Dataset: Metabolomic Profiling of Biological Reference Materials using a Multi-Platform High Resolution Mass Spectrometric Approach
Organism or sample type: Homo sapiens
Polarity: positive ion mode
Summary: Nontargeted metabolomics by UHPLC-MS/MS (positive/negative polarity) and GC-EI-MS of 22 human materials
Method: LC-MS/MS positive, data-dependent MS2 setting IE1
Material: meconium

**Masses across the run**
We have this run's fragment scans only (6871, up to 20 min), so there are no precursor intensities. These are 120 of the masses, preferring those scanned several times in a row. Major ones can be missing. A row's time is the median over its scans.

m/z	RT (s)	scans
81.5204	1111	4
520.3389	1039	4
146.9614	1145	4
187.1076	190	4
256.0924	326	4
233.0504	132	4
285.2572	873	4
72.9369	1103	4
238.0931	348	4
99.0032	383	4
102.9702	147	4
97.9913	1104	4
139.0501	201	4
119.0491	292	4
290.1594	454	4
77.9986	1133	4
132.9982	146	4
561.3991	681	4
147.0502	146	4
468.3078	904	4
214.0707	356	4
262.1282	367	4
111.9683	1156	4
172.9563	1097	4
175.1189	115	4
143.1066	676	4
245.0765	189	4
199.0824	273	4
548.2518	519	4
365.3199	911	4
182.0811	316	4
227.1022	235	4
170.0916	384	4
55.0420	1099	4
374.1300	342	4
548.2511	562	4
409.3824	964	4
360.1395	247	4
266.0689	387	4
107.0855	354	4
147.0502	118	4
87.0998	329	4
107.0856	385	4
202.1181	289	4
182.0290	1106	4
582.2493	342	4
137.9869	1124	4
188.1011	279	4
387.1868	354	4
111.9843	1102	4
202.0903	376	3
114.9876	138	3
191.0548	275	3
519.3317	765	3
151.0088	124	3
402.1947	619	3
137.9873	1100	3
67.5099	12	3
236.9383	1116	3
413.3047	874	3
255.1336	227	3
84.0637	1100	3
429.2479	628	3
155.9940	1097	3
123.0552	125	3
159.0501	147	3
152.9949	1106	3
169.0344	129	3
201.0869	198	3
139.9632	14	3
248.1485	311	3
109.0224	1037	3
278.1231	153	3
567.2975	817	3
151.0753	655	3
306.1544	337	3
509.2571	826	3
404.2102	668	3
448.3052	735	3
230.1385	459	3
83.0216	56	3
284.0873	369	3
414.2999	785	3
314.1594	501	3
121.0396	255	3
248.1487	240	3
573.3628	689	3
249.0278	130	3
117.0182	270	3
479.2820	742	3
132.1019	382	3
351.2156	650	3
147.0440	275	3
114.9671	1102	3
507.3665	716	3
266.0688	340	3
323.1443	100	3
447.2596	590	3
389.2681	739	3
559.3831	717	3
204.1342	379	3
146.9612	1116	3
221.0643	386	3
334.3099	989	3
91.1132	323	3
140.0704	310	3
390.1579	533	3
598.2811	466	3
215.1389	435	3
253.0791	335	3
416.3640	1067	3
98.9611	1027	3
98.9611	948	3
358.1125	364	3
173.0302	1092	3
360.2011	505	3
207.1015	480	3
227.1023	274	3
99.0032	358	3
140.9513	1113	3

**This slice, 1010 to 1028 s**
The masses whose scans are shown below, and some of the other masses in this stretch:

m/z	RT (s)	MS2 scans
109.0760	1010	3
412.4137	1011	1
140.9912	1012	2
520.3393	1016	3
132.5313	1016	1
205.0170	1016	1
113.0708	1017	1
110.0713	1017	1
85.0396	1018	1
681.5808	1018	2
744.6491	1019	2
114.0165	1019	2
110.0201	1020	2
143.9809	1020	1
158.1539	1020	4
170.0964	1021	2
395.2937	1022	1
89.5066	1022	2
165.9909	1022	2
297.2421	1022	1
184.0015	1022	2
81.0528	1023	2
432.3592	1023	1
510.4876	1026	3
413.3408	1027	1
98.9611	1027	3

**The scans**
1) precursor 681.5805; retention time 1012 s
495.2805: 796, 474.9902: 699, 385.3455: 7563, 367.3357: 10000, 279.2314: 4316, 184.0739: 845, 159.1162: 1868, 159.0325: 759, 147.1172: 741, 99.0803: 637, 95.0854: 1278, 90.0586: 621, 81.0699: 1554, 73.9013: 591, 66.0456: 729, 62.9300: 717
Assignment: Best ion formula, uncertain: C45H77O4+.
Annotated peaks:
  81.0699 C6H9+
  95.0854 C7H11+
  99.0803 C6H11O+
  147.1172 C11H15+
  159.1162 C12H15+
  279.2314 C18H31O2+
  367.3357 C27H43+
  385.3455 C27H45O+

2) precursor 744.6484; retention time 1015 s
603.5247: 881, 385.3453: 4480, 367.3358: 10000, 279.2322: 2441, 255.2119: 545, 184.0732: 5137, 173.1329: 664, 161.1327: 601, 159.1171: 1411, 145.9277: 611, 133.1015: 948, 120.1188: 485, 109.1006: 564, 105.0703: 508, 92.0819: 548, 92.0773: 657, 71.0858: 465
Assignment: Small ions: 173.1329 C13H17+, 161.1327 C12H17+, 159.1171 C12H15+, 133.1015 C10H13+, 109.1006 C8H13+, 105.0703 C8H9+.

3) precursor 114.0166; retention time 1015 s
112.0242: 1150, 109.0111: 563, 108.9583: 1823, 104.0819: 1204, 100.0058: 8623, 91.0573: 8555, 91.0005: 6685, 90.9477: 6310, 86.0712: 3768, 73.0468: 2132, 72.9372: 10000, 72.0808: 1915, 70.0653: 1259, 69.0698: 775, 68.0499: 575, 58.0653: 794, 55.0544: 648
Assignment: No annotation.

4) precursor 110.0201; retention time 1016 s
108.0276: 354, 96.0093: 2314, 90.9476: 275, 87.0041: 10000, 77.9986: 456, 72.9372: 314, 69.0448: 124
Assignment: Reads as inorganic or metal-containing ion.

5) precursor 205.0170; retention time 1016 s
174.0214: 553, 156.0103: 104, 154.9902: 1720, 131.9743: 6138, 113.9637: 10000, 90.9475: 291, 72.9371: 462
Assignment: Reads as inorganic or metal-containing ion.

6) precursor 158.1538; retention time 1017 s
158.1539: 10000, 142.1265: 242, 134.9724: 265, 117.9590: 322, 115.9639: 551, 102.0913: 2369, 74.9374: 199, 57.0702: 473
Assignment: Likely formula C9H19NO ([M+H]+, ion C9H20NO+). A better scan would help confirm this.
Annotated peaks:
  57.0702 C4H9+ loss of C5H11NO
  102.0913 C5H12NO+ loss of C4H8
  158.1539 C9H20NO+ (precursor)

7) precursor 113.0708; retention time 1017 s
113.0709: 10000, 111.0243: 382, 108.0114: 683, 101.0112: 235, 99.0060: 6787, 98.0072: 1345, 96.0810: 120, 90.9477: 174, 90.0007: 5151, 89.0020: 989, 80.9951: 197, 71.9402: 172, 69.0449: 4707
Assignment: Likely formula C5H8N2O ([M+H]+, ion C5H9N2O+).

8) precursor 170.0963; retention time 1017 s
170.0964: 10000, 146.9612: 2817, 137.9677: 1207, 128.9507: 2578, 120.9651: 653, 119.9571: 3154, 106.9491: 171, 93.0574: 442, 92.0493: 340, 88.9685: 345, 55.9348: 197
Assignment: Composition C12H12N+; not identified further.

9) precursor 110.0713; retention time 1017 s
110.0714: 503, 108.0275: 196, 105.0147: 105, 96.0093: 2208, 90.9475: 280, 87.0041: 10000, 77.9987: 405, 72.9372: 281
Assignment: Best ion formula, uncertain: C5H8N3+. A better scan would help confirm this. Some main peaks are unassigned, so the spectrum may be mixed.

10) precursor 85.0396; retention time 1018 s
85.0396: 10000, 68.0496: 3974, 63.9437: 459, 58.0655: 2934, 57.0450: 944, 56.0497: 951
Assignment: Best ion formula, uncertain: C3H5N2O+. A better scan would help confirm this.

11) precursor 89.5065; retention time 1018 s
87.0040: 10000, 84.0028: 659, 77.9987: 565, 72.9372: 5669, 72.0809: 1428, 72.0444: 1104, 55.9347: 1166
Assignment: Unassigned.

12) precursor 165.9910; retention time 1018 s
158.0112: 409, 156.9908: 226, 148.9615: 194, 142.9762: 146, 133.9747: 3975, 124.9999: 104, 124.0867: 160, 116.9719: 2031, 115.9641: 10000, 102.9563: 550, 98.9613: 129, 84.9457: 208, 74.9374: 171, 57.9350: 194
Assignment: Reads as inorganic or metal-containing ion.

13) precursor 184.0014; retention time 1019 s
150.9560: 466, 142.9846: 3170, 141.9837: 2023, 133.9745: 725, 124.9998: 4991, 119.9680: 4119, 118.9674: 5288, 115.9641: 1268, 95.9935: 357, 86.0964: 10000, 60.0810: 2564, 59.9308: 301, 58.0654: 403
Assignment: Reads as inorganic or metal-containing ion.

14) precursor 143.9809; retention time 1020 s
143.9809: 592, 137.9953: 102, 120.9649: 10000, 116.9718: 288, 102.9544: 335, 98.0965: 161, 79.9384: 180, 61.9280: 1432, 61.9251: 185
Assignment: Reads as inorganic or metal-containing ion.

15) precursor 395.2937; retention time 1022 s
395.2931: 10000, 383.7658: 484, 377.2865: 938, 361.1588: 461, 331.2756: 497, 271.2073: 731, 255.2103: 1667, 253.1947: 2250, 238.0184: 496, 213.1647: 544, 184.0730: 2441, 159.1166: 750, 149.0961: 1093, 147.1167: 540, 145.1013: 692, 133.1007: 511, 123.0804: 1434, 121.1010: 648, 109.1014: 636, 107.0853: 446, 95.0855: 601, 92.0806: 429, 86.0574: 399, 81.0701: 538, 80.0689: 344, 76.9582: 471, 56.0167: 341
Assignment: Small ions: 159.1166 C12H15+, 149.0961 C10H13O+, 147.1167 C11H15+, 145.1013 C11H13+, 133.1007 C10H13+, 123.0804 C8H11O+, 121.1010 C9H13+, 109.1014 C8H13+, 107.0853 C8H11+, 95.0855 C7H11+, 81.0701 C6H9+.

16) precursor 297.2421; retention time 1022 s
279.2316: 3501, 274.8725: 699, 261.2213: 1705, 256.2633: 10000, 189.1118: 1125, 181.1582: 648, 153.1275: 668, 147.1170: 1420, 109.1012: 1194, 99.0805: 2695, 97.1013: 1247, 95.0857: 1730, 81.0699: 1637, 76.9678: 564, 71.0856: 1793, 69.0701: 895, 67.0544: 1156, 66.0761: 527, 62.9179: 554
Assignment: Composition C18H33O3+; not identified further.
Annotated peaks:
  67.0544 C5H7+
  69.0701 C5H9+
  71.0856 C5H11+
  81.0699 C6H9+
  95.0857 C7H11+
  97.1013 C7H13+
  99.0805 C6H11O+ loss of C12H22O2
  109.1012 C8H13+ loss of C10H20O3
  147.1170 C11H15+
  153.1275 C10H17O+ loss of C8H16O2
  181.1582 C12H21O+ loss of C6H12O2
  261.2213 C18H29O+ loss of 2 H2O
  279.2316 C18H31O2+ loss of H2O

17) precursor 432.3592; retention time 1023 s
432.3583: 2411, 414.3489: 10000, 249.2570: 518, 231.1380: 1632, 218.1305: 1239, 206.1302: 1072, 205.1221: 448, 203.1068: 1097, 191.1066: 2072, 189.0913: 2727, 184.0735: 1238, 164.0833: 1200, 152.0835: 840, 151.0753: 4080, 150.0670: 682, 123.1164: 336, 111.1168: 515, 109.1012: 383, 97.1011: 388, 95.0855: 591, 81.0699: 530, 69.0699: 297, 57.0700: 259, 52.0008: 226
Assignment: Mass differences fit H2O to 414.3489. Ranked ion formulas (unconfirmed): C26H46N3O2+, score 0.59. If right, neutral C26H45N3O2, [M+H]+. Assuming C26H46N3O2+: fragment formulas: 414.3489 C26H44N3O+, 249.2570 C18H33+, 231.1380 C15H19O2+, 205.1221 C13H17O2+, 203.1068 C13H15O2+, 191.1066 C12H15O2+, 189.0913 C12H13O2+, 151.0753 C9H11O2+, 150.0670 C7H8N3O+, 111.1168 C8H15+, 95.0855 C7H11+, 81.0699 C6H9+.

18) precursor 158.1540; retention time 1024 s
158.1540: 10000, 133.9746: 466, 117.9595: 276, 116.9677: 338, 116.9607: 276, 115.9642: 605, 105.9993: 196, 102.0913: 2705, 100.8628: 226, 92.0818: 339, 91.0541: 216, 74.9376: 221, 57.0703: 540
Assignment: Likely formula C9H19NO ([M+H]+, ion C9H20NO+). A better scan would help confirm this.
Annotated peaks:
  57.0703 C4H9+ loss of C5H11NO
  102.0913 C5H12NO+ loss of C4H8
  158.1540 C9H20NO+ (precursor)
Candidates for C9H19NO [M+H]+, with the chance of each:
  N,N-dibutylformamide, CCCCN(C=O)CCCC 0.37
  N-tert-butyl-2,2-dimethylpropanamide, CC(C)(C)NC(=O)C(C)(C)C 0.05
  none of these 0.58

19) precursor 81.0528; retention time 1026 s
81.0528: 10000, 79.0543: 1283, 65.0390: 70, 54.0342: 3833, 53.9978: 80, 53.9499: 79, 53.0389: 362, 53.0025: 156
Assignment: Unknown.

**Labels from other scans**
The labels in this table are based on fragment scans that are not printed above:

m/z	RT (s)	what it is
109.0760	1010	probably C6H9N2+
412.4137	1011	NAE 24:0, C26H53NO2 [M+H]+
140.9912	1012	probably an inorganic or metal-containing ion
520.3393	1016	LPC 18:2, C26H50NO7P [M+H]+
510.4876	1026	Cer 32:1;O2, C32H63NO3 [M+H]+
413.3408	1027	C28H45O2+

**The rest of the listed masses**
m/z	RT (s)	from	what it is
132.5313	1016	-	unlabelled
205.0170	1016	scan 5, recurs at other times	probably an inorganic or metal-containing ion (perhaps background, or a peak's tail)
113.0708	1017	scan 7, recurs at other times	probably C5H8N2O [M+H]+ (perhaps background, or a peak's tail)
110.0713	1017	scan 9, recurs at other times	tentatively C5H8N3+ (the spectrum may be mixed) (perhaps background, or a peak's tail)
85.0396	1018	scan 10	tentatively C3H5N2O+
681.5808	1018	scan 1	tentatively C45H77O4+
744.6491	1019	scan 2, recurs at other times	unlabelled (perhaps background, or a peak's tail)
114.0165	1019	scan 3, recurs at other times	unlabelled (perhaps background, or a peak's tail)
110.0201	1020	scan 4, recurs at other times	probably an inorganic or metal-containing ion (perhaps background, or a peak's tail)
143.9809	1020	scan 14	probably an inorganic or metal-containing ion
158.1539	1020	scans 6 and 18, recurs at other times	probably C9H19NO [M+H]+ (perhaps background, or a peak's tail)
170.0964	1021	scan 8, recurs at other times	probably C12H12N+ (perhaps background, or a peak's tail)
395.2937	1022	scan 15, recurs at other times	unlabelled (perhaps background, or a peak's tail)
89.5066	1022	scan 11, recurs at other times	unlabelled (perhaps background, or a peak's tail)
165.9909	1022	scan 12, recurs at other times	probably an inorganic or metal-containing ion (perhaps background, or a peak's tail)
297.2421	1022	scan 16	C18H33O3+
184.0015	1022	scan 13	probably an inorganic or metal-containing ion
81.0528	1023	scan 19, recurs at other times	unlabelled (perhaps background, or a peak's tail)
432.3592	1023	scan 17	unlabelled
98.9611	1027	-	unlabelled